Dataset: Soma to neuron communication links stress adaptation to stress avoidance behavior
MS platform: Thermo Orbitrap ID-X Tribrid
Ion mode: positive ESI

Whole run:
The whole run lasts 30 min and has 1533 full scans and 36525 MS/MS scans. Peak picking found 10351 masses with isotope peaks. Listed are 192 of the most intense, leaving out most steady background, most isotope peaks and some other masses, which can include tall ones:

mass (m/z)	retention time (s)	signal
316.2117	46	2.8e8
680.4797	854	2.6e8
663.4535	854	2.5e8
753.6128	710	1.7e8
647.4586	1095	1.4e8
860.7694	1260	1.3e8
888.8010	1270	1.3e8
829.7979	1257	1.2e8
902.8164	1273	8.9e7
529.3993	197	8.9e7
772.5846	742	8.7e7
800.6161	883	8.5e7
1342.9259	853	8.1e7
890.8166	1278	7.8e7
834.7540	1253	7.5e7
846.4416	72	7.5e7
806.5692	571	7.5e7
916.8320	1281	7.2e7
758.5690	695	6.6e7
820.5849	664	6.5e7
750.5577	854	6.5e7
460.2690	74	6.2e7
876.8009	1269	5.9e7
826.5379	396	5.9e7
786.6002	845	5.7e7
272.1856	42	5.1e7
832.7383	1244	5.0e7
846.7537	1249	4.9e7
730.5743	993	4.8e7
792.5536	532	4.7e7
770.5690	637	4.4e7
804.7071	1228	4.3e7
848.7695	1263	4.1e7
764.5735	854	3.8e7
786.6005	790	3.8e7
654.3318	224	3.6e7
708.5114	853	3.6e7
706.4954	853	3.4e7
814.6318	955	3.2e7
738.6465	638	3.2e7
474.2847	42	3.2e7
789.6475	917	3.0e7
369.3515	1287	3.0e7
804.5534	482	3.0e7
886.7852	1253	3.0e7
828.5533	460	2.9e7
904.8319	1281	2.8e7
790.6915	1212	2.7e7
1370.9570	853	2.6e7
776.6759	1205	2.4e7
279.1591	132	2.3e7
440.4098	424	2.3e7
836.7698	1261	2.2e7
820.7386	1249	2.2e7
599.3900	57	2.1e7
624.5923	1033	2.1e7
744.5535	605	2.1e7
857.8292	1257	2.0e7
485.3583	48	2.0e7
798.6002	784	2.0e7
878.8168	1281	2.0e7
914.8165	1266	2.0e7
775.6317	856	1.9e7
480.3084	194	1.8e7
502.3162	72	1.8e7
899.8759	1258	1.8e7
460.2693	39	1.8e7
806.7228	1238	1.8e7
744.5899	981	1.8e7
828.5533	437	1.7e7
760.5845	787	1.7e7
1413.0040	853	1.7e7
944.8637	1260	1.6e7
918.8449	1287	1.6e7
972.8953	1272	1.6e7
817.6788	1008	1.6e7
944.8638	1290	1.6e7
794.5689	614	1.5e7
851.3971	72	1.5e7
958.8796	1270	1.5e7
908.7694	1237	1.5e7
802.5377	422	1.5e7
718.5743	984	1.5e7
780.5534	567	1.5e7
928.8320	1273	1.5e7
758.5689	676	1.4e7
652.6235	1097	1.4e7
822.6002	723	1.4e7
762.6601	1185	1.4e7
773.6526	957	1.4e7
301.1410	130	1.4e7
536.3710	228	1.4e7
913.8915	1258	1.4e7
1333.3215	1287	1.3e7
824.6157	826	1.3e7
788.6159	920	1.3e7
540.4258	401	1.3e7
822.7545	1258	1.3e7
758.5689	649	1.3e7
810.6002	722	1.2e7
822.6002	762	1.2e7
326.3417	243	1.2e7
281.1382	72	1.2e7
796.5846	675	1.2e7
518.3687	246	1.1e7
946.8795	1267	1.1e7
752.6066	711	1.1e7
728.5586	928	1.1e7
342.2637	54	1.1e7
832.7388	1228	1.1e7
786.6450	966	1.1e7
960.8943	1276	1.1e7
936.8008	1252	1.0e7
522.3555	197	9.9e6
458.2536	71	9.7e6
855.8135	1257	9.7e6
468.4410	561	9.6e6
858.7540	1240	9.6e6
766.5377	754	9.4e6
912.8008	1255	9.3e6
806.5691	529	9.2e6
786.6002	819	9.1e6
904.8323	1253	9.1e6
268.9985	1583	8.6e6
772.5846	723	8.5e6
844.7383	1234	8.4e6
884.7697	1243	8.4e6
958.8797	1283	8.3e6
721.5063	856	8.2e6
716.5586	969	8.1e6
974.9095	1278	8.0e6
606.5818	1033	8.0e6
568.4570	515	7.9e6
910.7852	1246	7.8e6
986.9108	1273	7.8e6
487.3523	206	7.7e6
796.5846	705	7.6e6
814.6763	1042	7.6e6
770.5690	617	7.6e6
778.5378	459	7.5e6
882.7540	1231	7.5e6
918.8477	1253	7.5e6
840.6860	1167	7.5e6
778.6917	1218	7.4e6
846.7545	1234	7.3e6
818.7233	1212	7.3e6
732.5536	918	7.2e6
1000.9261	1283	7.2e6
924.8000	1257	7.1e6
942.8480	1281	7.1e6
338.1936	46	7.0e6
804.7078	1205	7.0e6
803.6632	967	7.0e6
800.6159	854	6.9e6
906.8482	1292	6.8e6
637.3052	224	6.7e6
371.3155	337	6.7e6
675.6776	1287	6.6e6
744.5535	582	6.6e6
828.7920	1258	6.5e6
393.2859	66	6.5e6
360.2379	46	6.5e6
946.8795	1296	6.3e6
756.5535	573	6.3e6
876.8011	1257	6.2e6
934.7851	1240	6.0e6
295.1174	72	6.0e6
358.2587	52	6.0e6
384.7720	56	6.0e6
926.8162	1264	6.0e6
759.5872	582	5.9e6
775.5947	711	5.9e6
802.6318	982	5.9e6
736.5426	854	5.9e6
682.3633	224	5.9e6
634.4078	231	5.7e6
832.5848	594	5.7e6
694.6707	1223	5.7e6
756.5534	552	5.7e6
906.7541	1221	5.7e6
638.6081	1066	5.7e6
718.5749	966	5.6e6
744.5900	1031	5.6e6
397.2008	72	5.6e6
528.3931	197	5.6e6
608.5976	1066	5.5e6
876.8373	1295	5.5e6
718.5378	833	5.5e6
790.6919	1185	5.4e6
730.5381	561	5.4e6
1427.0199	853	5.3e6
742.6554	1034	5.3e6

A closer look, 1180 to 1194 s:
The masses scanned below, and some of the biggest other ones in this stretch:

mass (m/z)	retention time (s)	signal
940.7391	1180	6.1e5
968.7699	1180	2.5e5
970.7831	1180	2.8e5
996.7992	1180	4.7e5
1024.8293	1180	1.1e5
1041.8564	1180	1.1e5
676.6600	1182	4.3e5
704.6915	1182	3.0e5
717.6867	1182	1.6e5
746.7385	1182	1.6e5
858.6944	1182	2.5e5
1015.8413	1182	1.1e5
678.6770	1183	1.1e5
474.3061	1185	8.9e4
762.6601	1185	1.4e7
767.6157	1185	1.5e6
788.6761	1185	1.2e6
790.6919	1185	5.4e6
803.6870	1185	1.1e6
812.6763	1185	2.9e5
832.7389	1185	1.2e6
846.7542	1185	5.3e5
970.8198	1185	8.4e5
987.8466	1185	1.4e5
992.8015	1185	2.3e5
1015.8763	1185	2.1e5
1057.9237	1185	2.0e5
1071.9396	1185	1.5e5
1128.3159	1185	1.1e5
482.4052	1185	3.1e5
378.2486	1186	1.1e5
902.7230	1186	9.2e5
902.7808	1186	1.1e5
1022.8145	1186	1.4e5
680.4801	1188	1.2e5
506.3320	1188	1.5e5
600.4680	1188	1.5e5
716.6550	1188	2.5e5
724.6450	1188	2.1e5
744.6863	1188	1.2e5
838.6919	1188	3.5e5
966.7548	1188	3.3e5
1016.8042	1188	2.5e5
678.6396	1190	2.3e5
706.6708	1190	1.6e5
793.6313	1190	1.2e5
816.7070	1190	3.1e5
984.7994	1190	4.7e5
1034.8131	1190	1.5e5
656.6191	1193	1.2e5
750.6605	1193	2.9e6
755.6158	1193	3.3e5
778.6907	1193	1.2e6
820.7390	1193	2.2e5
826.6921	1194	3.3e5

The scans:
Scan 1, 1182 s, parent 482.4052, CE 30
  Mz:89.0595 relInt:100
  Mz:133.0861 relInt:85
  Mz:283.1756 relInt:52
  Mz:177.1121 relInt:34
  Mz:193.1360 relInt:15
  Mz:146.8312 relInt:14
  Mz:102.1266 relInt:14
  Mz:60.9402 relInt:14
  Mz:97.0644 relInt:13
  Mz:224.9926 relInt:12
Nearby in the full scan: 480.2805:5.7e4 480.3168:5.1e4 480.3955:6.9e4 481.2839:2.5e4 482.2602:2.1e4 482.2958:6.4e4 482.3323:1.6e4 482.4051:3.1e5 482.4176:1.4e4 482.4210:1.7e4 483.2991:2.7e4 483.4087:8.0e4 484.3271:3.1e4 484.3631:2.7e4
Likely formula C25H52O7 ([M+NH4]+, ion C25H56NO7+). Confidence 0.91. Class: Organooxygen compounds.
Peak formulas, by exact mass: 97.0644 C6H9O+; 283.1756 C12H27O7+
Possible structures for C25H52O7 [M+NH4]+ (probability): CCCCCCCCCCCCCOCCOCCOCCOCCOCCOCCO: 0.28; CCCCCCCCCCCC(C)OCCOCCOCCOCCOCCOCCO (in silico): 0.06; something else: 0.66

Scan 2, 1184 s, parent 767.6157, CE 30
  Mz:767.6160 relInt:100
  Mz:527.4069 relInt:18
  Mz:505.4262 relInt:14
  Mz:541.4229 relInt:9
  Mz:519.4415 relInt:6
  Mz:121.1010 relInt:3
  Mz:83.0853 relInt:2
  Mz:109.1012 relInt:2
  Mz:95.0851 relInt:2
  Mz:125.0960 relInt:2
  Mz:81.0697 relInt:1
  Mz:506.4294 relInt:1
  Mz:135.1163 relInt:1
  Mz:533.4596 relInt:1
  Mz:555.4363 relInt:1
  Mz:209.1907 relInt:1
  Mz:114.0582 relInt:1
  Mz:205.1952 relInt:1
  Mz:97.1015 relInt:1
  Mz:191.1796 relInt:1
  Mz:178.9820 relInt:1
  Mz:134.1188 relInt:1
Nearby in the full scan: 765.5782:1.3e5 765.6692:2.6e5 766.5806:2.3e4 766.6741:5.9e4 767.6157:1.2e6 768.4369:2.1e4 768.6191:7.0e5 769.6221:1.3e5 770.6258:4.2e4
Likely formula C47H84O6 ([M+Na]+, ion C47H84NaO6+). Confidence 0.98. Class: Glycerolipids.
Peak formulas, by exact mass: 81.0697 C6H9+; 83.0853 C6H11+; 95.0851 C7H11+; 97.1015 C7H13+; 109.1012 C8H13+; 121.1010 C9H13+; 125.0960 C8H13O+; 135.1163 C10H15+; 191.1796 C14H23+; 205.1952 C15H25+; 209.1907 C14H25O+; 519.4415 C33H59O4+; 527.4069 C32H56NaO4+; 555.4363 C34H60NaO4+; 767.6160 C47H84NaO6+ precursor

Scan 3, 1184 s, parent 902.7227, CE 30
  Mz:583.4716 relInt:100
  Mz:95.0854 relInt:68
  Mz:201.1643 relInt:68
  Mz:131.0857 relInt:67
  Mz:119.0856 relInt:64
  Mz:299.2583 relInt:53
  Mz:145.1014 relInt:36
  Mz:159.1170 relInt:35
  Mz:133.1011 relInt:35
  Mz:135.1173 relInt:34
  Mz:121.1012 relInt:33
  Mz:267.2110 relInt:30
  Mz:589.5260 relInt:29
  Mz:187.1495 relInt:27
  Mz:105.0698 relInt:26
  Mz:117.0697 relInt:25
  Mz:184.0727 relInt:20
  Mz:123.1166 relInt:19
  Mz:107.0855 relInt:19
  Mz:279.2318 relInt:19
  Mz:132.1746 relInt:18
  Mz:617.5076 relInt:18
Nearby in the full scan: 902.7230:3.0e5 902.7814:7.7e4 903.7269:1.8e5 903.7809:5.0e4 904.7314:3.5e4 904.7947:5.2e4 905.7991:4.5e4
The ion is C58H96NO6+. Confidence 1.00. Class: Glycerolipids.
Peak formulas, by exact mass: 95.0854 C7H11+; 105.0698 C8H9+; 107.0855 C8H11+; 117.0697 C9H9+; 119.0856 C9H11+; 121.1012 C9H13+; 123.1166 C9H15+; 131.0857 C10H11+; 133.1011 C10H13+; 135.1173 C10H15+; 145.1014 C11H13+; 159.1170 C12H15+; 201.1643 C15H21+; 267.2110 C20H27+; 279.2318 C18H31O2+; 299.2583 C18H35O3+; 583.4716 C38H63O4+

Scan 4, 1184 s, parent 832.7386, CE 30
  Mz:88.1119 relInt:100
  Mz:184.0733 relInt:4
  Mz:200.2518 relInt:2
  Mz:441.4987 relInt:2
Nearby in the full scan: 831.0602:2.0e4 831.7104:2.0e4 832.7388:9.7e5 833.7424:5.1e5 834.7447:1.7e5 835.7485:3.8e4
The ion is C52H98NO6+. Confidence 0.90.

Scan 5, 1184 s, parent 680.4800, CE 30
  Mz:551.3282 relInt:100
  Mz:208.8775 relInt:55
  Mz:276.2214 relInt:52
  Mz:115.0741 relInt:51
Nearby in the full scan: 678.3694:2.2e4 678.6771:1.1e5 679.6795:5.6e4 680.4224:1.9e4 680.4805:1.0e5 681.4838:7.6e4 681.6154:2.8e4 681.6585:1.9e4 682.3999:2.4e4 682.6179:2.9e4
The ion is C42H67NO4P+. Another ion of the same compound would help confirm this. Confidence 0.95.
Peak formulas, by exact mass: 551.3282 C34H48O4P+

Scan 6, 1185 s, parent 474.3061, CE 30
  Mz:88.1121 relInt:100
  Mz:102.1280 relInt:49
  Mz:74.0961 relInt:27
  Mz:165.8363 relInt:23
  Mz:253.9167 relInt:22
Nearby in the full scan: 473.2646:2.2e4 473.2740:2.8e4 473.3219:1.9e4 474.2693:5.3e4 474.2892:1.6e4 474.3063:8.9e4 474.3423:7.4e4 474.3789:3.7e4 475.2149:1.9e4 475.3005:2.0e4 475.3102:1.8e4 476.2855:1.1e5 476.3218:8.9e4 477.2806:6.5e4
By mass alone: 102.1280 C6H16N+, 88.1121 C5H14N+, 74.0961 C4H12N+. Candidate ion formulas, none certain: C24H44NO8+, score 0.74. The spectrum may be mixed.

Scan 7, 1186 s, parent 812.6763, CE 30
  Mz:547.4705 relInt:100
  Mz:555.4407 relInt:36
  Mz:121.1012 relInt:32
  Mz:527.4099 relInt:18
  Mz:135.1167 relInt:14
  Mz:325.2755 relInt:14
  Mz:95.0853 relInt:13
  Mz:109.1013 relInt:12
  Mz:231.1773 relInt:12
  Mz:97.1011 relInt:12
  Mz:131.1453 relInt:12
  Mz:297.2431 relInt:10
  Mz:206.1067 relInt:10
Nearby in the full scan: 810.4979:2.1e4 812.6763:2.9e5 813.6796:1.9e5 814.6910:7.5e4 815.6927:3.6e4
Best ion formula, uncertain: C51H90NO6+.
Peak formulas, by exact mass: 95.0853 C7H11+; 97.1011 C7H13+; 109.1013 C8H13+; 121.1012 C9H13+; 135.1167 C10H15+; 325.2755 C23H35N+•; 527.4099 C34H55O4+; 547.4705 C35H63O4+; 555.4407 C36H59O4+

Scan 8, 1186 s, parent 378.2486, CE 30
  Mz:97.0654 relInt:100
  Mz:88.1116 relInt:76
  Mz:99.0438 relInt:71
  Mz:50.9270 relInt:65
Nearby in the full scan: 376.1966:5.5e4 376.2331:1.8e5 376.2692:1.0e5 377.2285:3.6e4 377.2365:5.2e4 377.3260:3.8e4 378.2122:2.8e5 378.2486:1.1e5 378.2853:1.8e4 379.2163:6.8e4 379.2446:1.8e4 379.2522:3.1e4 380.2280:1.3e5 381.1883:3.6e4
The ion is C18H36NO7+. Confidence 0.93.
Peak formulas, by exact mass: 88.1116 C5H14N+; 97.0654 C6H9O+; 99.0438 C5H7O2+

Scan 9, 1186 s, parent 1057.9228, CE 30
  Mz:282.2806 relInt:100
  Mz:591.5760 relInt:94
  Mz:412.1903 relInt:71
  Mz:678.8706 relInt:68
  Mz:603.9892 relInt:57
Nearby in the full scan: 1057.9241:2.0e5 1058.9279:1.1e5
Best ion formula, uncertain: C62H126N2O8P+. This scan alone may not settle the call.

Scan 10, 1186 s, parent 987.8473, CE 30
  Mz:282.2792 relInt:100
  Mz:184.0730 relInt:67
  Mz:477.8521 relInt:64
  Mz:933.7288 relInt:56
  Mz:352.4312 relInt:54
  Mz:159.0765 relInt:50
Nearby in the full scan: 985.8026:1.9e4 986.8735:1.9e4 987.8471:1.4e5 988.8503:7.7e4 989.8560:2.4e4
Best ion formula, uncertain: C57H116N2O8P+. Another ion of the same compound would help confirm this. Confidence 0.82.
Peak formulas, by exact mass: 159.0765 C6H11N2O3+; 184.0730 C5H15NO4P+; 282.2792 C18H36NO+

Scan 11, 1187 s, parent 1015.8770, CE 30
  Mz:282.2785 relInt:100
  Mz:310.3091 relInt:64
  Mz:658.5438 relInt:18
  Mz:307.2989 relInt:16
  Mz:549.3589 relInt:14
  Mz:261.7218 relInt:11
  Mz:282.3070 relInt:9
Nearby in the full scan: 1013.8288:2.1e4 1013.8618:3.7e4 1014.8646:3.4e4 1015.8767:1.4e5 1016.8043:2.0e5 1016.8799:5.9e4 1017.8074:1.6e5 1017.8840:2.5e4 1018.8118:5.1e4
Best ion formula, uncertain: C59H120N2O8P+. Confidence 0.58.
Peak formulas, by exact mass: 282.2785 C18H36NO+; 307.2989 C21H39O+; 310.3091 C20H40NO+

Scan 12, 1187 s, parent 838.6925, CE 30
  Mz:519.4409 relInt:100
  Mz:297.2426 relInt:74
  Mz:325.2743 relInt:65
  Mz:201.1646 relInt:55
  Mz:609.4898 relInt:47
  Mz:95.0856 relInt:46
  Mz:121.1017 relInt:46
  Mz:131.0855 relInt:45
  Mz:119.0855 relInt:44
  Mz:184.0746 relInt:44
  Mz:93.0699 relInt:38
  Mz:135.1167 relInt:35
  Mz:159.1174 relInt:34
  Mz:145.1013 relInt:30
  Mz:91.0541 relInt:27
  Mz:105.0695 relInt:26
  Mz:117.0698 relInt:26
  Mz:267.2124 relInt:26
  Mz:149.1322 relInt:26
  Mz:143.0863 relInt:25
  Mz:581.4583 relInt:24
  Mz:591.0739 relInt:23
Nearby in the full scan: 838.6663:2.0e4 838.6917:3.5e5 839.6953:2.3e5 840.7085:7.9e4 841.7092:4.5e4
triacylglycerol; TG 50:7; C53H88O6; [M+NH4]+. Sum composition; the individual chains are not resolved.
Peak formulas, by exact mass: 91.0541 C7H7+; 93.0699 C7H9+; 95.0856 C7H11+; 105.0695 C8H9+; 117.0698 C9H9+; 119.0855 C9H11+; 121.1017 C9H13+; 131.0855 C10H11+; 135.1167 C10H15+; 143.0863 C11H11+; 145.1013 C11H13+; 149.1322 C11H17+; 159.1174 C12H15+; 297.2426 C18H33O3+; 519.4409 C33H59O4+

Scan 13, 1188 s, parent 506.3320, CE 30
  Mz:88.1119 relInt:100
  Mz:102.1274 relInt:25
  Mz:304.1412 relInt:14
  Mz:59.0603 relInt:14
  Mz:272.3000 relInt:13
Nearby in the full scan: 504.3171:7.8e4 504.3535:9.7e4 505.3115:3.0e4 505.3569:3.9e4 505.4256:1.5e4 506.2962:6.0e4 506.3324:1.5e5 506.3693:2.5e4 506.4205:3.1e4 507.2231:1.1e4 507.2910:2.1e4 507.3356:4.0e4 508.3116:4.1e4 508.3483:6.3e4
By mass alone: 102.1274 C6H16N+, 88.1119 C5H14N+, 59.0603 C2H7N2+.

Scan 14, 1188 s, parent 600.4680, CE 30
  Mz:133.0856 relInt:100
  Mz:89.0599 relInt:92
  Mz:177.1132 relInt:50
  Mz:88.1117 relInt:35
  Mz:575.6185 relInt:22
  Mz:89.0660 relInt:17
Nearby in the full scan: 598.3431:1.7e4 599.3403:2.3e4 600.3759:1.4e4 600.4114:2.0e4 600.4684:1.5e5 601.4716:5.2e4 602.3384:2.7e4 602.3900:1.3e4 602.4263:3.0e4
The ion is C30H66NO10+. Confidence 0.99. Class: Organooxygen compounds.
Peak formulas, by exact mass: 89.0599 C4H9O2+; 133.0856 C6H13O3+

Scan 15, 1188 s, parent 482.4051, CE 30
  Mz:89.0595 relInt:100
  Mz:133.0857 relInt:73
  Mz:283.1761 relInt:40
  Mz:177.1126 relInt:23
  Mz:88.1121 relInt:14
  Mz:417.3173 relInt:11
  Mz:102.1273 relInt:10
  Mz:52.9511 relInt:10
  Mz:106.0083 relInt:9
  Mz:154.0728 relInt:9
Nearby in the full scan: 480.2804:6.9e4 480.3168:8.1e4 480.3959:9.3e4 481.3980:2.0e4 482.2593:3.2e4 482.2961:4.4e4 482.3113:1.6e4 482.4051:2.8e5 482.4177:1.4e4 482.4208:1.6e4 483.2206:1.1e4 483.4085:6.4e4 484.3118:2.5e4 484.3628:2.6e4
Likely formula C25H52O7 ([M+NH4]+, ion C25H56NO7+). Confidence 0.92. Class: Organooxygen compounds.
Possible structures for C25H52O7 [M+NH4]+ (probability): CCCCCCCCCCCCCOCCOCCOCCOCCOCCOCCO: 0.28; CCCCCCCCCCCC(C)OCCOCCOCCOCCOCCOCCO (in silico): 0.06; something else: 0.66

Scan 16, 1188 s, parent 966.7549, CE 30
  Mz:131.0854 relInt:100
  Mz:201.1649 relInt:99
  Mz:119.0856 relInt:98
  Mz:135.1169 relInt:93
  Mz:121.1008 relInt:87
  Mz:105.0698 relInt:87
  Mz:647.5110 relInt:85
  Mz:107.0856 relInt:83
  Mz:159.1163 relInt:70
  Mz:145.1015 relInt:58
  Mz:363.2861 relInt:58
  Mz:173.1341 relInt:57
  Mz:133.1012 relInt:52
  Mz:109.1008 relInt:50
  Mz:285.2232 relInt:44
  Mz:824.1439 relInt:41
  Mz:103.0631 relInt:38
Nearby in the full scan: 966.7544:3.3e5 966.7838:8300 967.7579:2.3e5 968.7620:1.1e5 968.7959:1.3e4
The ion is C63H100NO6+. Confidence 0.97. Class: Glycerolipids.
Peak formulas, by exact mass: 105.0698 C8H9+; 107.0856 C8H11+; 109.1008 C8H13+; 119.0856 C9H11+; 121.1008 C9H13+; 131.0854 C10H11+; 133.1012 C10H13+; 135.1169 C10H15+; 145.1015 C11H13+; 159.1163 C12H15+; 647.5110 C39H69NO6+•

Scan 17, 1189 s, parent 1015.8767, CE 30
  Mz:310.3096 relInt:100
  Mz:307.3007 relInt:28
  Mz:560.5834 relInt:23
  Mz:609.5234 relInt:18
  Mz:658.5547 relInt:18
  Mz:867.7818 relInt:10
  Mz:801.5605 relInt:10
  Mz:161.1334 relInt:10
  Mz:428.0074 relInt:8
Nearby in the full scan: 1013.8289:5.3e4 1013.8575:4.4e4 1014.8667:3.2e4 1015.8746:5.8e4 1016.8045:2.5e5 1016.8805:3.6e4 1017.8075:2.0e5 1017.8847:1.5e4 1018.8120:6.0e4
Best ion formula, uncertain: C59H120N2O8P+. Confidence 0.58.
Peak formulas, by exact mass: 310.3096 C20H40NO+

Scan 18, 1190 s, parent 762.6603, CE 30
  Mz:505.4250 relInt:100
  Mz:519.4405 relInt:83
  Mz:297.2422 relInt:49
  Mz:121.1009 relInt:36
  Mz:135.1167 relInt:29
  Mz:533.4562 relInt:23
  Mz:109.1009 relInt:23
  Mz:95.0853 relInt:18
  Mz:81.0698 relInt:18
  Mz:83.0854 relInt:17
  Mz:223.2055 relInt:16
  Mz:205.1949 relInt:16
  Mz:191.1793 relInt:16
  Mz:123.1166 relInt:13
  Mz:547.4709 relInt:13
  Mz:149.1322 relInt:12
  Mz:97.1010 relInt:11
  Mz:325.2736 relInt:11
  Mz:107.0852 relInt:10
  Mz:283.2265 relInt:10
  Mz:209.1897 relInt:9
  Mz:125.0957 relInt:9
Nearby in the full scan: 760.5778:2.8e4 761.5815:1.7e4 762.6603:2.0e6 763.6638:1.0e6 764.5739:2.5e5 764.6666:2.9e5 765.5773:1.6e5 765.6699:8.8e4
Appears at about the same time as scan 2, and the two masses fit one molecule, C47H84O6, as [M+Na]+ there and [M+NH4]+ here. Level 3: TG 44:3 | C47H84O6 | [M+NH4]+. Only the total of carbons and double bonds is known.
Peak formulas, by exact mass: 81.0698 C6H9+; 83.0854 C6H11+; 95.0853 C7H11+; 97.1010 C7H13+; 107.0852 C8H11+; 109.1009 C8H13+; 121.1009 C9H13+; 123.1166 C9H15+; 125.0957 C8H13O+; 135.1167 C10H15+; 149.1322 C11H17+; 191.1793 C14H23+; 205.1949 C15H25+; 209.1897 C14H25O+; 223.2055 C15H27O+; 283.2265 C17H31O3+; 297.2422 C18H33O3+; 325.2736 C20H37O3+; 505.4250 C32H57O4+; 519.4405 C33H59O4+; 533.4562 C34H61O4+; 547.4709 C35H63O4+

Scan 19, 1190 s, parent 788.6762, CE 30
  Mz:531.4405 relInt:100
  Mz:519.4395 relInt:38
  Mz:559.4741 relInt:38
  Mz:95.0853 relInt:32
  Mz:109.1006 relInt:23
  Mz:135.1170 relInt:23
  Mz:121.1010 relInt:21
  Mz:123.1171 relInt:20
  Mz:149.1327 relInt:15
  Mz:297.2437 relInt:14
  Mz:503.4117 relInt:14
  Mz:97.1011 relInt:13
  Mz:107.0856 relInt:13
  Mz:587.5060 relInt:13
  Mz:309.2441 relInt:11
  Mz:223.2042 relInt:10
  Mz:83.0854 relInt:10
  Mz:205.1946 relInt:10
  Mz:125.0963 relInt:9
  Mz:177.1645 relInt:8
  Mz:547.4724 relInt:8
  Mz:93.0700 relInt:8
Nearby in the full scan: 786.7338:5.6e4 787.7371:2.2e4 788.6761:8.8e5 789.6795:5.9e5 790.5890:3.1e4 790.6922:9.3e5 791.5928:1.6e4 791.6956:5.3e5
Level 3: TG 46:4 | C49H86O6 | [M+NH4]+.
Peak formulas, by exact mass: 83.0854 C6H11+; 93.0700 C7H9+; 95.0853 C7H11+; 97.1011 C7H13+; 107.0856 C8H11+; 109.1006 C8H13+; 121.1010 C9H13+; 123.1171 C9H15+; 125.0963 C8H13O+; 135.1170 C10H15+; 149.1327 C11H17+; 205.1946 C15H25+; 297.2437 C21H31N+•; 309.2441 C22H31N+•; 519.4395 C33H59O4+; 531.4405 C34H59O4+; 547.4724 C35H63O4+

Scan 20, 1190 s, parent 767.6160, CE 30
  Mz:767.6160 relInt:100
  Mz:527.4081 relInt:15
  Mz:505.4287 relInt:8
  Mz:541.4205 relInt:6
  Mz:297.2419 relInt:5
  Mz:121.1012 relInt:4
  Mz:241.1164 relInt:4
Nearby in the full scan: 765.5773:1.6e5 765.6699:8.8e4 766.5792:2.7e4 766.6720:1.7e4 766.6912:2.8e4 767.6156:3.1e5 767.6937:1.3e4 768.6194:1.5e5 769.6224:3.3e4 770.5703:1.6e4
Elutes with scan 18, and the two masses fit one molecule, C47H84O6, as [M+NH4]+ there and [M+Na]+ here. So this ion is probably C47H84NaO6+.
Peak formulas, by exact mass: 121.1012 C9H13+; 297.2419 C18H33O3+; 527.4081 C34H55O4+; 541.4205 C33H58NaO4+; 767.6160 C47H84NaO6+ precursor

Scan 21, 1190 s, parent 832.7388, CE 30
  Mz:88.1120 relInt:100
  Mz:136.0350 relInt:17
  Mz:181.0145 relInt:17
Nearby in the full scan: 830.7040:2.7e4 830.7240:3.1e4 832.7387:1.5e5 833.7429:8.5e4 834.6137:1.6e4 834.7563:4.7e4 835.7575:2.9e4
The ion is C52H98NO6+. Confidence 0.90.

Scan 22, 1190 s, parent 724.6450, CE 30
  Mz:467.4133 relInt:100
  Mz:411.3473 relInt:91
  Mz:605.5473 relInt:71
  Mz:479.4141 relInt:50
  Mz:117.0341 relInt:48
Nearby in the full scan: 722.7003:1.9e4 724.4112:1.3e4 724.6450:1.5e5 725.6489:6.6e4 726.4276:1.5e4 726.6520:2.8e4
Best ion formula, uncertain: C44H86NO6+.

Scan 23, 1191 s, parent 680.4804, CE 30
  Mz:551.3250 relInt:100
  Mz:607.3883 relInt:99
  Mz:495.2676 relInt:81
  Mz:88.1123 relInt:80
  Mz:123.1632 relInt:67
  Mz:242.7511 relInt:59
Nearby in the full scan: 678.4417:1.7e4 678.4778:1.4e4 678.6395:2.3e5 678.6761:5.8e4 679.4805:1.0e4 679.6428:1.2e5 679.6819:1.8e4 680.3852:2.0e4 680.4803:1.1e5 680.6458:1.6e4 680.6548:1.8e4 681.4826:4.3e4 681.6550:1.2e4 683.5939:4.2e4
Best ion formula, uncertain: C42H67NO4P+.

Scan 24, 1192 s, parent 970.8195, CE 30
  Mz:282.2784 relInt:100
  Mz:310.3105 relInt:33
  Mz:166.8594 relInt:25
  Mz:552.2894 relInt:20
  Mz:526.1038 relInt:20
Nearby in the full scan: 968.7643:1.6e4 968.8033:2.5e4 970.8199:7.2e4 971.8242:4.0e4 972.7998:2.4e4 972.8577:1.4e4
Likely formula C57H112NO8P ([M+H]+, ion C57H113NO8P+). Confidence 0.72. Class: Glycerophospholipids.
Peak formulas, by exact mass: 282.2784 C18H36NO+; 310.3105 C20H40NO+
Possible structures for C57H112NO8P [M+H]+ (probability): CCCCCCCCC=CCCCCCCCC(=O)OC(COCCCCCCCCCCCCCCCCCC)COP(=O)(O)OCCNC(=O)CCCCCCCCCCCCCCC: 0.07; CCCCCCCCC=CCCCCCCCCOCC(COP(=O)(O)OCCNC(=O)CCCCCCCCCCCCCCC)OC(=O)CCCCCCCCCCCCCCCCC: 0.03; something else: 0.90

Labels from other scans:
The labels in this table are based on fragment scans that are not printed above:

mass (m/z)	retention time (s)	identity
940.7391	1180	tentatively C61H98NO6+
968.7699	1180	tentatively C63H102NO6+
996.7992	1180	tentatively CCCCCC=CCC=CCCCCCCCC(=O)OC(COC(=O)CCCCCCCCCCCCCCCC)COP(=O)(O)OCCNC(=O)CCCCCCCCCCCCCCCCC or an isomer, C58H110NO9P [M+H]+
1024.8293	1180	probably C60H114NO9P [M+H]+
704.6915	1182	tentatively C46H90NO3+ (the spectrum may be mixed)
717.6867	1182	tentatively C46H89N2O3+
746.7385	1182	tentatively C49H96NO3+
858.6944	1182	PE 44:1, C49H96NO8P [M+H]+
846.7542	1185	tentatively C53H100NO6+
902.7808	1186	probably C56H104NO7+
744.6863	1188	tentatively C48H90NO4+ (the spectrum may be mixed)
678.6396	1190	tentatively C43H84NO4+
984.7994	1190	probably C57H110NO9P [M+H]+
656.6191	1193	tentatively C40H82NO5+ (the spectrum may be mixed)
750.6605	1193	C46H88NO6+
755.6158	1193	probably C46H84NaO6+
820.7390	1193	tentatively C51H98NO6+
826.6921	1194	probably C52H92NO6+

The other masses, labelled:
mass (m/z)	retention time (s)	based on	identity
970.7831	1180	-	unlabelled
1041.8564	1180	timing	probably [M+NH4]+ of the molecule that gives 1024.8293 (C60H114NO9P)
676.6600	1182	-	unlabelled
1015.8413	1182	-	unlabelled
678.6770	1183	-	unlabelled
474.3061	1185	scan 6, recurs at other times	unlabelled (perhaps background, or a peak's tail)
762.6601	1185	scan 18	TG 44:3, C47H84O6 [M+NH4]+
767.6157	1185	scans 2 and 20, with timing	probably [M+Na]+ of the molecule that gives 762.6601 (TG 44:3)
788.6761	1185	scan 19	TG 46:4, C49H86O6 [M+NH4]+
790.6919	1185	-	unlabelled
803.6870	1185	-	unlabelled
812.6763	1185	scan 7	tentatively C51H90NO6+
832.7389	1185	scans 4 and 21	C52H98NO6+
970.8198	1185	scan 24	probably C57H112NO8P [M+H]+
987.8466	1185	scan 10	tentatively C57H116N2O8P+
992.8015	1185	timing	probably [M+Na]+ of the molecule that gives 970.8198 (C57H112NO8P)
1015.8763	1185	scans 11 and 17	tentatively C59H120N2O8P+
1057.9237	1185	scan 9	tentatively C62H126N2O8P+
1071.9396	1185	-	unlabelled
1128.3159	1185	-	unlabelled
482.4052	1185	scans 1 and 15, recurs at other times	probably C25H52O7 [M+NH4]+ (perhaps background, or a peak's tail)
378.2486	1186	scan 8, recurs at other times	C18H36NO7+ (perhaps background, or a peak's tail)
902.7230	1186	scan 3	C58H96NO6+
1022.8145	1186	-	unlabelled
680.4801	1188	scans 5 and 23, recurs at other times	probably C42H67NO4P+ (perhaps background, or a peak's tail)
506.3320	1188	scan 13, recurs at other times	unlabelled (perhaps background, or a peak's tail)
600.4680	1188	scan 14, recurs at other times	C30H66NO10+ (perhaps background, or a peak's tail)
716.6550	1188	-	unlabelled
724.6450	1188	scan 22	tentatively C44H86NO6+
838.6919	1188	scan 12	TG 50:7, C53H88O6 [M+NH4]+
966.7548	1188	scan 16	C63H100NO6+
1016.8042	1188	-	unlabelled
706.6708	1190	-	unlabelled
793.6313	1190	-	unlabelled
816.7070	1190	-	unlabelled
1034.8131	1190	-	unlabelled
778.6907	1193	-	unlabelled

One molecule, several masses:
- At 1180 s, 2 masses probably come from one molecule, C60H114NO9P: 1024.8293 [M+H]+ and 1041.8564 [M+NH4]+.
- At 1185 s, 2 masses probably come from one molecule, TG 44:3 (C47H84O6): 762.6601 [M+NH4]+ and 767.6157 [M+Na]+.
- At 1185 s, 2 masses probably come from one molecule, C57H112NO8P: 970.8198 [M+H]+ and 992.8015 [M+Na]+.